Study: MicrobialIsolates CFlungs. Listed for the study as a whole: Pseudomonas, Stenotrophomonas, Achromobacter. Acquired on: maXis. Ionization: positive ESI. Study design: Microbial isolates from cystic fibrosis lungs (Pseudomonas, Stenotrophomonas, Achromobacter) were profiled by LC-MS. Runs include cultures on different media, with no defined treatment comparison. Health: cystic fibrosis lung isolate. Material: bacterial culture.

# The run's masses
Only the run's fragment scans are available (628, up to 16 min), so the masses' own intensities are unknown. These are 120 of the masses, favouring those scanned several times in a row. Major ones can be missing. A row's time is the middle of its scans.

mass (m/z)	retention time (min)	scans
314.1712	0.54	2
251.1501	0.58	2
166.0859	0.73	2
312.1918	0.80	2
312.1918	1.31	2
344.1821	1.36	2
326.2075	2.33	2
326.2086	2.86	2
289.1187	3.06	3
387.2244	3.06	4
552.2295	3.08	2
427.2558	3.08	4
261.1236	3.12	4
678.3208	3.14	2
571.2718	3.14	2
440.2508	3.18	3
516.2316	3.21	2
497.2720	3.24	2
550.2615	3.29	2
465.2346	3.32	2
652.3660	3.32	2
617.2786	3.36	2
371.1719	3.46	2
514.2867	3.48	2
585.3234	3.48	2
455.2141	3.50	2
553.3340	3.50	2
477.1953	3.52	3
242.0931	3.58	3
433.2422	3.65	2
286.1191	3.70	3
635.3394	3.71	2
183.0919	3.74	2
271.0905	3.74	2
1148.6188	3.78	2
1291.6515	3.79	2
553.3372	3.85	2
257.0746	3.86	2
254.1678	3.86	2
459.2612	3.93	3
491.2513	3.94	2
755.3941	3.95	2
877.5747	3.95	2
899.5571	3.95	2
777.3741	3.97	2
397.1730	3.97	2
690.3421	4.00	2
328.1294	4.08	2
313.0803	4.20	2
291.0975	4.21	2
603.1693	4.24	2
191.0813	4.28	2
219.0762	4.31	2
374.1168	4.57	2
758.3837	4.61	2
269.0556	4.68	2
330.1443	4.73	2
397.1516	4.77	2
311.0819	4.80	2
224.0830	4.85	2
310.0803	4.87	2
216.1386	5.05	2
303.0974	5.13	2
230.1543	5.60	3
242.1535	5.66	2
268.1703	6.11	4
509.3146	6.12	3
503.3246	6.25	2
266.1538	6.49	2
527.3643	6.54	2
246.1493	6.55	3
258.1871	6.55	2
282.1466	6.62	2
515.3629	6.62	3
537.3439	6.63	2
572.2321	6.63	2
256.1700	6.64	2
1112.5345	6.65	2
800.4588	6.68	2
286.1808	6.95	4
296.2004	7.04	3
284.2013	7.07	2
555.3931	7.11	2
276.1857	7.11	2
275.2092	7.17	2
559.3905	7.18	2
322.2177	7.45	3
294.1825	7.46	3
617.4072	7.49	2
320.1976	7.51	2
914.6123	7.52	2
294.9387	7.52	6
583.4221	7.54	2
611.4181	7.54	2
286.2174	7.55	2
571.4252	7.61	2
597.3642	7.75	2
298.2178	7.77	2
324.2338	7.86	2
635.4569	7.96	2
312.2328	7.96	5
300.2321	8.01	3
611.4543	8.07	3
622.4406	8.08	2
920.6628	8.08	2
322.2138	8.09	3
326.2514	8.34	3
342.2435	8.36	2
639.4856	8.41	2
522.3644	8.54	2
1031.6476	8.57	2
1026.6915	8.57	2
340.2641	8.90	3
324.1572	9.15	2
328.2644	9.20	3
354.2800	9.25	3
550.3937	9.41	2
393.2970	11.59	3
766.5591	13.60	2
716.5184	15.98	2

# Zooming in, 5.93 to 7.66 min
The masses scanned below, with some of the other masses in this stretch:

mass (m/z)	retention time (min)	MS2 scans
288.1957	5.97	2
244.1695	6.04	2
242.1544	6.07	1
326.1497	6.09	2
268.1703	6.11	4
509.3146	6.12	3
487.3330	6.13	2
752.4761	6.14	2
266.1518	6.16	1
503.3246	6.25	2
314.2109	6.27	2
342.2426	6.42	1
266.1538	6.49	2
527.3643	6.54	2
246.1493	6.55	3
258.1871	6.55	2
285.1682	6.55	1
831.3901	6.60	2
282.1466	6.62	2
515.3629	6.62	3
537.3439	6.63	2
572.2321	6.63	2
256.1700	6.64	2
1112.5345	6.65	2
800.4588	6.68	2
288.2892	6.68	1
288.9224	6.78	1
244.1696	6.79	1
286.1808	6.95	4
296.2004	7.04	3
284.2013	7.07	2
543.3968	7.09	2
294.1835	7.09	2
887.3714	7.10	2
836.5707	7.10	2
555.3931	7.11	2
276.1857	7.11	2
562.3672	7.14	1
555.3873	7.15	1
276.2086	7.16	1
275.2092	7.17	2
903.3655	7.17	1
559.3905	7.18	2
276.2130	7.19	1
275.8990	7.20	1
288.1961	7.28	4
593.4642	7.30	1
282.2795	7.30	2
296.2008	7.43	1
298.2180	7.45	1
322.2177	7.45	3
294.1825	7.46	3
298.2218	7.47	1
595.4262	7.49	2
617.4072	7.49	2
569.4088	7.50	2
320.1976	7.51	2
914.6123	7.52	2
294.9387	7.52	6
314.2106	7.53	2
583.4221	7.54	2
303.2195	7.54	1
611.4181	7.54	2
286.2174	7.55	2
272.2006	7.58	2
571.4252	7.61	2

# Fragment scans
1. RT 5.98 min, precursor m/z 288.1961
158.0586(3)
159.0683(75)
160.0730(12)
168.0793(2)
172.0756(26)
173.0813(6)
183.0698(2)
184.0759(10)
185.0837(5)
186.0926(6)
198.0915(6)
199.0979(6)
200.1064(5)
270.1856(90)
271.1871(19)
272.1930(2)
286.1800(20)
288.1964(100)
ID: The ion is C18H26NO2+. (p = 1.00). Class: Quinolines and derivatives.
Annotated peaks:
  159.0683 C10H9NO+•
  172.0756 C11H10NO+
  186.0926 C12H12NO+
  200.1064 C13H14NO+ (loss of C5H12O)
  270.1856 C18H24NO+ (loss of H2O)
  288.1964 C18H26NO2+ (precursor)

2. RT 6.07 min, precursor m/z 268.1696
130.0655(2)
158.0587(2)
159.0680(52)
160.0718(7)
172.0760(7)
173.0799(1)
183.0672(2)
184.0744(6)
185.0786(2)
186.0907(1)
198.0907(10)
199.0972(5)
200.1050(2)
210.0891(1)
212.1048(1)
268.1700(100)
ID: Likely formula C18H21NO ([M+H]+, ion C18H22NO+). (p = 0.94).
Annotated peaks:
  159.0680 C10H9NO+•
  172.0760 C11H10NO+ (loss of C7H12)
  198.0907 C13H12NO+ (loss of C5H10)
  268.1700 C18H22NO+ (precursor)

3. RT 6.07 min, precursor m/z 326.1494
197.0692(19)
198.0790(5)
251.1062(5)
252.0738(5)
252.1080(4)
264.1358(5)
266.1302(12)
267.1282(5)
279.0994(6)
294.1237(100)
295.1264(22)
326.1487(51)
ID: Ion formula probably C18H20N3O3+. (p = 0.51).
Annotated peaks:
  197.0692 C12H9N2O+
  251.1062 C17H15O2+ (loss of CH5N3O)
  294.1237 C17H16N3O2+ (loss of CH4O)
  326.1487 C18H20N3O3+ (precursor)

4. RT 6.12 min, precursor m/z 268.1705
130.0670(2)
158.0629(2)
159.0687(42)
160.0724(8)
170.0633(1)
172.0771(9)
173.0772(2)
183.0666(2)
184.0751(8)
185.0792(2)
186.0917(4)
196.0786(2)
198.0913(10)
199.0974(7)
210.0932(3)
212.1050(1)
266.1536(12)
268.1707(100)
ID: Likely formula C18H21NO ([M+H]+, ion C18H22NO+). (p = 0.93). Class: Quinolines and derivatives.
Annotated peaks:
  159.0687 C10H9NO+•
  184.0751 C12H10NO+ (loss of C6H12)
  186.0917 C12H12NO+ (loss of C6H10)
  198.0913 C13H12NO+ (loss of C5H10)
  199.0974 C13H13NO+•
  268.1707 C18H22NO+ (precursor)

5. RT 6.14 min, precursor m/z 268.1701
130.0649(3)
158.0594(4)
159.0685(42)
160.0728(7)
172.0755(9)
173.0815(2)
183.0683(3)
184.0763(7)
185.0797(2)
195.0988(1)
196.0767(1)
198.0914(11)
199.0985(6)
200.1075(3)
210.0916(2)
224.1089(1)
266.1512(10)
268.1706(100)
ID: Likely formula C18H21NO ([M+H]+, ion C18H22NO+). (p = 0.93).
Annotated peaks:
  130.0649 C9H8N+
  158.0594 C10H8NO+
  159.0685 C10H9NO+•
  172.0755 C11H10NO+ (loss of C7H12)
  184.0763 C12H10NO+ (loss of C6H12)
  198.0914 C13H12NO+ (loss of C5H10)
  199.0985 C13H13NO+•
  200.1075 C13H14NO+ (loss of C5H8)
  210.0916 C14H12NO+ (loss of C4H10)
  268.1706 C18H22NO+ (precursor)

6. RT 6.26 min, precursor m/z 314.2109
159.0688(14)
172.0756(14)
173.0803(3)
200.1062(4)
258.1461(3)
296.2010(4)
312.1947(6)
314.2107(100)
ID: Likely formula C20H27NO2 ([M+H]+, ion C20H28NO2+). (p = 0.99). Class: Quinolines and derivatives.
Annotated peaks:
  159.0688 C10H9NO+•
  172.0756 C11H10NO+
  200.1062 C13H14NO+
  296.2010 C20H26NO+ (loss of H2O)
  314.2107 C20H28NO2+ (precursor)

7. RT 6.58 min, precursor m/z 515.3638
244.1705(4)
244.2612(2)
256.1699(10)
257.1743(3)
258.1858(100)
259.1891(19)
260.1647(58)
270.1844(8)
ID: The ion is C34H47N2O2+. (p = 0.98).
Annotated peaks:
  256.1699 C17H22NO+
  258.1858 C17H24NO+
  260.1647 C16H22NO2+
  270.1844 C18H24NO+

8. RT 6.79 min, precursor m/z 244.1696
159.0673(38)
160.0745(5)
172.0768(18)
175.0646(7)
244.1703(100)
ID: Likely HHQ, CCCCCCCc1cc(=O)c2ccccc2[nH]1 or a close isomer (C16H21NO, [M+H]+). (p = 0.82).
Annotated peaks:
  159.0673 C10H9NO+•
  160.0745 C10H10NO+ (loss of C6H12)
  172.0768 C11H10NO+ (loss of C5H12)
  244.1703 C16H22NO+ (precursor)
Possible structures for C16H21NO [M+H]+ (probability):
  HHQ, CCCCCCCc1cc(=O)c2ccccc2[nH]1 0.49
  other 0.51

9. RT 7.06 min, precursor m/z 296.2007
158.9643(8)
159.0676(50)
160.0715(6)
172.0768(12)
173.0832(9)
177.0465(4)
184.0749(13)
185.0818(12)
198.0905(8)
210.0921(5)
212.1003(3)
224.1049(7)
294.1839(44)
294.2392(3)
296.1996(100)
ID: The ion is C20H26NO+. (p = 0.93).
Annotated peaks:
  159.0676 C10H9NO+•
  172.0768 C11H10NO+
  173.0832 C11H11NO+•
  184.0749 C12H10NO+
  198.0905 C13H12NO+ (loss of C7H14)
  210.0921 C14H12NO+ (loss of C6H14)
  296.1996 C20H26NO+ (precursor)

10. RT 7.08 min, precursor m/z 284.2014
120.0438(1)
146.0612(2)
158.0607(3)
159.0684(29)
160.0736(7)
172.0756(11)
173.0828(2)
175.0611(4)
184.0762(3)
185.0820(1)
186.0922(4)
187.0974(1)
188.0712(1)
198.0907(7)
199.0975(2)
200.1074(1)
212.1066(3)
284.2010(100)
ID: The ion is C19H26NO+. (p = 0.99).
Annotated peaks:
  120.0438 C7H6NO+
  158.0607 C10H8NO+
  159.0684 C10H9NO+•
  172.0756 C11H10NO+
  184.0762 C12H10NO+
  186.0922 C12H12NO+ (loss of C7H14)
  198.0907 C13H12NO+ (loss of C6H14)
  200.1074 C13H14NO+ (loss of C6H12)
  212.1066 C14H14NO+ (loss of C5H12)
  284.2010 C19H26NO+ (precursor)

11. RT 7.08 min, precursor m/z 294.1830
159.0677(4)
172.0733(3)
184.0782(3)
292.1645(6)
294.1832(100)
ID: The ion is C18H25NNaO+. Another ion of the same compound would help confirm this.

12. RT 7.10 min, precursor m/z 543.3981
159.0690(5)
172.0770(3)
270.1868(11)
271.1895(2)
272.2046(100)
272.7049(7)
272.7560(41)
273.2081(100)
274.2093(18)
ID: Ion formula probably C36H51N2O2+. Some main peaks are unassigned, so the spectrum may be mixed.

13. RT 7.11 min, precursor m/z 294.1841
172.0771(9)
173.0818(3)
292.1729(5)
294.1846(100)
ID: The ion is C18H25NNaO+. Another ion of the same compound would help confirm this.

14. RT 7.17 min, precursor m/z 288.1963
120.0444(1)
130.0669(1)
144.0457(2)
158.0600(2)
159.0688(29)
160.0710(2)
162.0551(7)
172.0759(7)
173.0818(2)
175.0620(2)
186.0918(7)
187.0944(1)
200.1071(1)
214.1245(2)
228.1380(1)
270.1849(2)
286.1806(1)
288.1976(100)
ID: Level 3: related to the [M+H]+ ion of a known compound, CCCCCCCCCc1c(C)c(O)c2ccccc2[n+]1[O-], with -CH2 (-14.0157 Da). Ion C18H26NO2+, neutral C18H25NO2. Probably one CH2 fewer (demethylated form or lower homolog); the site is not known. The scaffold is a hypothesis.
Annotated peaks:
  120.0444 C7H6NO+
  158.0600 C10H8NO+
  159.0688 C10H9NO+•
  162.0551 C9H8NO2+
  172.0759 C11H10NO+
  186.0918 C12H12NO+
  200.1071 C13H14NO+ (loss of C5H12O)
  228.1380 C15H18NO+ (loss of C3H8O)
  270.1849 C18H24NO+ (loss of H2O)
  288.1976 C18H26NO2+ (precursor)

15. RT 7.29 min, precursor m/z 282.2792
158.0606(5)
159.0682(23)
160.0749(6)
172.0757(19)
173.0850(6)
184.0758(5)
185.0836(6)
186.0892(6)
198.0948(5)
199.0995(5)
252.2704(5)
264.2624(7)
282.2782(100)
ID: Ion formula probably C18H36NO+.

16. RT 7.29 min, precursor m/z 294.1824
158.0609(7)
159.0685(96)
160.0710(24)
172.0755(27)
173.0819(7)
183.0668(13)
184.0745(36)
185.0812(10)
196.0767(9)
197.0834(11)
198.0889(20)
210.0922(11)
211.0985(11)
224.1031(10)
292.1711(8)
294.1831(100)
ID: Tentative formulas, best first: C15H24N3O3+, score 0.51. If right, neutral C15H23N3O3, [M+H]+. If C15H24N3O3+: fragment formulas: 224.1031 C10H14N3O3+, 158.0609 C10H8NO+.

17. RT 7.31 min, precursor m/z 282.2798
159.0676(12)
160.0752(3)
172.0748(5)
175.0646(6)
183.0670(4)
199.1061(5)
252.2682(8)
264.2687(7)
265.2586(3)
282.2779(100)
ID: Likely formula C18H35NO ([M+H]+, ion C18H36NO+).

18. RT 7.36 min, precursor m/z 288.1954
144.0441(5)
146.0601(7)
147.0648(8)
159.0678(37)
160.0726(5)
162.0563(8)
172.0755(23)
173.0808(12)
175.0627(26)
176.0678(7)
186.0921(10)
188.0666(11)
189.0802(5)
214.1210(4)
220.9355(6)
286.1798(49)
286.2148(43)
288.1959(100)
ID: The ion is C18H26NO2+.

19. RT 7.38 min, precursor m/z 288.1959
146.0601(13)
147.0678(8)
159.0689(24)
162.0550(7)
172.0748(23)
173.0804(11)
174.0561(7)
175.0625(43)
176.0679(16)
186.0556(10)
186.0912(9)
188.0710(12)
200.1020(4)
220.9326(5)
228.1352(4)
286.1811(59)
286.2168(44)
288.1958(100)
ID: The ion is C18H26NO2+. (p = 0.99). Class: Quinolines and derivatives.
Annotated peaks:
  146.0601 C9H8NO+
  147.0678 C9H9NO+•
  159.0689 C10H9NO+•
  162.0550 C9H8NO2+
  172.0748 C11H10NO+
  174.0561 C10H8NO2+
  175.0625 C10H9NO2+•
  186.0912 C12H12NO+
  188.0710 C11H10NO2+
  288.1958 C18H26NO2+ (precursor)

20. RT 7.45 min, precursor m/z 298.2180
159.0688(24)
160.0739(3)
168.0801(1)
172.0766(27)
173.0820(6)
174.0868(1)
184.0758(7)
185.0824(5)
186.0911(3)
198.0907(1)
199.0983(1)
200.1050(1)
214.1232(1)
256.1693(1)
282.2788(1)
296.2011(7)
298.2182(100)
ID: C20H27NO, [M+H]+: CCCCCCCCC=CCc1cc(=O)c2ccccc2[nH]1 or an isomer (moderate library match). Branching and double-bond position are not determined by this spectrum.
Annotated peaks:
  159.0688 C10H9NO+•
  172.0766 C11H10NO+
  184.0758 C12H10NO+
  186.0911 C12H12NO+
  198.0907 C13H12NO+
  214.1232 C14H16NO+ (loss of C6H12)
  298.2182 C20H28NO+ (precursor)

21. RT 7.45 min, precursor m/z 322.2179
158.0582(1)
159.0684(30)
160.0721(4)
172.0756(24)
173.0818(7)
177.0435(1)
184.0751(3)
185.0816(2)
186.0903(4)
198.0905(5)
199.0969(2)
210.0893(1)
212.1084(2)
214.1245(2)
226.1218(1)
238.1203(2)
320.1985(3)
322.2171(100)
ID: Ion formula probably C22H28NO+. (p = 0.58).
Annotated peaks:
  159.0684 C10H9NO+•
  172.0756 C11H10NO+
  184.0751 C12H10NO+
  186.0903 C12H12NO+
  198.0905 C13H12NO+
  212.1084 C14H14NO+
  322.2171 C22H28NO+ (precursor)
Possible structures for C22H27NO [M+H]+ (probability):
  CCC=CCC=CCC=CCCCc1cc(=O)c2ccccc2[nH]1 (in silico) 0.21
  other 0.79

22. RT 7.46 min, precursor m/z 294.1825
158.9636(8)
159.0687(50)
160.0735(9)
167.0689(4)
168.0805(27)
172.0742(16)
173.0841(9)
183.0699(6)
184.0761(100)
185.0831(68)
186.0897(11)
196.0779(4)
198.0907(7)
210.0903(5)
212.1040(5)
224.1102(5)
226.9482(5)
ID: Tentative formulas, best first: C15H24N3O3+, score 0.46.

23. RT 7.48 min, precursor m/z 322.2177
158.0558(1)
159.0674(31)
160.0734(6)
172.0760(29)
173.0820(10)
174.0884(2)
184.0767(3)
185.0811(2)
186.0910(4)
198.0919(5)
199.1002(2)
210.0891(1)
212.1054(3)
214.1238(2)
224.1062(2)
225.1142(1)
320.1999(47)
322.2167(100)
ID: Tentative formulas, best first: C22H28NO+, score 0.89. If right, neutral C22H27NO, [M+H]+. If C22H28NO+: fragments: 212.1054 C14H14NO+, 198.0919 C13H12NO+, 186.0910 C12H12NO+, 184.0767 C12H10NO+, 172.0760 C11H10NO+.

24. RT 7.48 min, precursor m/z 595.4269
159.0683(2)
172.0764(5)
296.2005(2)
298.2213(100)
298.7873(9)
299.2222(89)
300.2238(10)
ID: Appears at about the same time as scan 20, and together they fit one molecule, C20H27NO, as [M+H]+ there and [2M+H]+ here. The ion is then C40H55N2O2+.

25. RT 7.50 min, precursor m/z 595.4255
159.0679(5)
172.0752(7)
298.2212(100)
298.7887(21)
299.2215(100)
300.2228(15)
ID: Comes out with scan 20, and the two masses fit one molecule, C20H27NO, as [M+H]+ there and [2M+H]+ here. That would make the ion C40H55N2O2+.

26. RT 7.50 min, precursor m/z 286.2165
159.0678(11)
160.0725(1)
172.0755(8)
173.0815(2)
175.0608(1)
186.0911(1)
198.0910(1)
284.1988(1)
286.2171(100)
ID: [M+H]+ of C19H27NO; a weak lead is 2-Decyl-1H-quinolin-4-one, CCCCCCCCCCc1cc(=O)c2ccccc2[nH]1 or something close to it. (p = 0.54). Class: Quinolines and derivatives.
Annotated peaks:
  159.0678 C10H9NO+•
  172.0755 C11H10NO+
  186.0911 C12H12NO+
  286.2171 C19H28NO+ (precursor)

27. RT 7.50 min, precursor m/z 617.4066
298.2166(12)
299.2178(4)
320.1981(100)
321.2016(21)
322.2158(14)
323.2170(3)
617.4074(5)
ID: Elutes with scan 20, and together they fit one molecule, C20H27NO, as [M+H]+ there and [2M+Na]+ here. So this ion is probably C40H54N2NaO2+.
Annotated peaks:
  298.2166 C20H28NO+
  617.4074 C40H54N2NaO2+ (precursor)

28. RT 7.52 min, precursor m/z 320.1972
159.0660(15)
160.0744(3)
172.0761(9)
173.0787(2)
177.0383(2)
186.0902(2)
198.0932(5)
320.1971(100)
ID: Elutes with scan 20, and the two masses fit one molecule, C20H27NO, as [M+H]+ there and [M+Na]+ here. [M+Na]+ of C20H27NO; a weak lead is CCCCCCCCC=CCc1cc(=O)c2ccccc2[nH]1 or something close to it. Another ion of the same compound would help confirm this. (p = 0.58).
Annotated peaks:
  159.0660 C8H10NNaO+•
  160.0744 C10H10NO+
  172.0761 C11H10NO+
  186.0902 C12H12NO+
  320.1971 C20H27NNaO+ (precursor)

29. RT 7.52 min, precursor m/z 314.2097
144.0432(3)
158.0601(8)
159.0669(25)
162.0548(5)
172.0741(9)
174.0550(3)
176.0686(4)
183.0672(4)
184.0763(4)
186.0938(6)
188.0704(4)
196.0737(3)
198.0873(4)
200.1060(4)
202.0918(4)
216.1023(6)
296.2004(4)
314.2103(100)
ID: Likely formula C20H27NO2 ([M+H]+, ion C20H28NO2+). (p = 0.90).
Annotated peaks:
  144.0432 C9H6NO+
  158.0601 C10H8NO+
  159.0669 C10H9NO+•
  162.0548 C9H8NO2+
  174.0550 C10H8NO2+
  183.0672 C12H9NO+•
  184.0763 C12H10NO+
  188.0704 C11H10NO2+
  200.1060 C13H14NO+
  216.1023 C13H14NO2+ (loss of C7H14)
  296.2004 C20H26NO+ (loss of H2O)
  314.2103 C20H28NO2+ (precursor)

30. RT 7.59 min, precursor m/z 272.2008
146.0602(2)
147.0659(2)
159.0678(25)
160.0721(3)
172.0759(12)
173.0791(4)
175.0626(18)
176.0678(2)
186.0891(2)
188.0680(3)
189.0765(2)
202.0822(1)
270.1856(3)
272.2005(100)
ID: Ion formula probably C18H26NO+. This spectrum alone may not be enough to confirm it. (p = 0.74).
Annotated peaks:
  146.0602 C9H8NO+
  159.0678 C10H9NO+•
  172.0759 C11H10NO+
  272.2005 C18H26NO+ (precursor)
Possible structures for C18H25NO [M+H]+ (probability):
  2-Nonylquinolin-4(1h)-One, CCCCCCCCCc1cc(=O)c2ccccc2[nH]1 0.15
  3-methyl-2-octyl-1H-quinolin-4-one, CCCCCCCCc1[nH]c2ccccc2c(=O)c1C 0.09
  other 0.76

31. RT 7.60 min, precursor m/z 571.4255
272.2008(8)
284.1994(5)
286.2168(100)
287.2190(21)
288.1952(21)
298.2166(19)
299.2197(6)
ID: Appears at about the same time as scan 26, and together they fit one molecule, C19H27NO, as [M+H]+ there and [2M+H]+ here. The ion is then C38H55N2O2+.
Annotated peaks:
  272.2008 C18H26NO+
  284.1994 C19H26NO+
  286.2168 C19H28NO+
  288.1952 C18H26NO2+
  298.2166 C20H28NO+

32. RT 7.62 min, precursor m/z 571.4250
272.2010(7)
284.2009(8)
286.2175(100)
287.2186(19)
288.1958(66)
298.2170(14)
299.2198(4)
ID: Appears at about the same time as scan 26, and the two masses fit one molecule, C19H27NO, as [M+H]+ there and [2M+H]+ here. The ion is then C38H55N2O2+.
Annotated peaks:
  272.2010 C18H26NO+
  284.2009 C19H26NO+
  286.2175 C19H28NO+
  288.1958 C18H26NO2+
  298.2170 C20H28NO+

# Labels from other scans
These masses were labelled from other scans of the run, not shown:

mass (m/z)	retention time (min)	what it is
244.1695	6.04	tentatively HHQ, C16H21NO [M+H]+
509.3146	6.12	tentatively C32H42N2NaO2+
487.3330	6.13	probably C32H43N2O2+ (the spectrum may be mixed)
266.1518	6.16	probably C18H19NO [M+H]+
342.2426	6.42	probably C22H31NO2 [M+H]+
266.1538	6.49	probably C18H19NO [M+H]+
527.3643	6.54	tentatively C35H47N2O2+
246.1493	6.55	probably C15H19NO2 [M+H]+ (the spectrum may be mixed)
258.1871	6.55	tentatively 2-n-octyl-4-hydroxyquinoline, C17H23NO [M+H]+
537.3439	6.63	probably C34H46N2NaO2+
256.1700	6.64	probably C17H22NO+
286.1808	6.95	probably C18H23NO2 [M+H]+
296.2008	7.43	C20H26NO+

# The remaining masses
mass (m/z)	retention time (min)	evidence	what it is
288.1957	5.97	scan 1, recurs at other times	C18H26NO2+ (perhaps background, or a peak's tail)
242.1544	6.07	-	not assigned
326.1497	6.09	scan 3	tentatively C18H20N3O3+
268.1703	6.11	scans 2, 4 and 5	probably C18H21NO [M+H]+
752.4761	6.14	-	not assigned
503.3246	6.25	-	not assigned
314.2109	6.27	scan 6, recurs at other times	probably C20H27NO2 [M+H]+ (perhaps background, or a peak's tail)
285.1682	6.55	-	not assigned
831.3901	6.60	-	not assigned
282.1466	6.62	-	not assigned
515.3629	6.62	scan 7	C34H47N2O2+
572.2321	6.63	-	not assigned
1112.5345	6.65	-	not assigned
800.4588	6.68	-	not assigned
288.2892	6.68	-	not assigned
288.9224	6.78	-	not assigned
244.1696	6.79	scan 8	likely HHQ or an isomer, C16H21NO [M+H]+
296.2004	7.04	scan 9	C20H26NO+
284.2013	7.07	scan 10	C19H26NO+
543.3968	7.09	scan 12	tentatively C36H51N2O2+ (the spectrum may be mixed)
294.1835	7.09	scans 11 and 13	probably C18H25NNaO+
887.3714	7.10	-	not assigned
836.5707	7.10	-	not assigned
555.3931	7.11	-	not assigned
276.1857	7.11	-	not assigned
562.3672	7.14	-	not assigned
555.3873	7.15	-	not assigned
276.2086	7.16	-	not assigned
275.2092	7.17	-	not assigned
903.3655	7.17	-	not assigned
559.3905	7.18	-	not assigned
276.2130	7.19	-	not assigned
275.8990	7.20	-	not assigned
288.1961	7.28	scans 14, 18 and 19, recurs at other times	probably C18H25NO2 [M+H]+ (perhaps background, or a peak's tail)
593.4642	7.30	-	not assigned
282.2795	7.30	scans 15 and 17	probably C18H35NO [M+H]+
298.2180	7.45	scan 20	tentatively CCCCCCCCC=CCc1cc(=O)c2ccccc2[nH]1 or an isomer, C20H27NO [M+H]+
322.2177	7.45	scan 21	tentatively C22H28NO+
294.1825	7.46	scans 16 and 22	not assigned
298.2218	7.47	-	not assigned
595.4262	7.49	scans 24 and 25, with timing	probably [2M+H]+ of the molecule that gives 298.2180 (tentatively CCCCCCCCC=CCc1cc(=O)c2ccccc2[nH]1 or an isomer)
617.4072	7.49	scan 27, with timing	probably [2M+Na]+ of the molecule that gives 298.2180 (tentatively CCCCCCCCC=CCc1cc(=O)c2ccccc2[nH]1 or an isomer)
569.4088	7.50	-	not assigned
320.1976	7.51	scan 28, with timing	probably [M+Na]+ of the molecule that gives 298.2180 (tentatively CCCCCCCCC=CCc1cc(=O)c2ccccc2[nH]1 or an isomer)
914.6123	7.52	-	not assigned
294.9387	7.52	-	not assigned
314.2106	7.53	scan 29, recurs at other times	probably C20H27NO2 [M+H]+ (perhaps background, or a peak's tail)
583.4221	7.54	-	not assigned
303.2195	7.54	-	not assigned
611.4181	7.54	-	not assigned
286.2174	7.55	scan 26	tentatively 2-Decyl-1H-quinolin-4-one or an isomer, C19H27NO [M+H]+
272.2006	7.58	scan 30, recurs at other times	tentatively C18H26NO+ (perhaps background, or a peak's tail)
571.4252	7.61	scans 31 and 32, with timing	probably [2M+H]+ of the molecule that gives 286.2174 (tentatively 2-Decyl-1H-quinolin-4-one or an isomer)

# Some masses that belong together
- At 7.45 min, 4 masses probably come from one molecule, tentatively CCCCCCCCC=CCc1cc(=O)c2ccccc2[nH]1 or an isomer (C20H27NO): 298.2180 [M+H]+, 320.1976 [M+Na]+, 595.4262 [2M+H]+ and 617.4072 [2M+Na]+.
- At 7.55 min, 2 masses probably come from one molecule, tentatively 2-Decyl-1H-quinolin-4-one or an isomer (C19H27NO): 286.2174 [M+H]+ and 571.4252 [2M+H]+.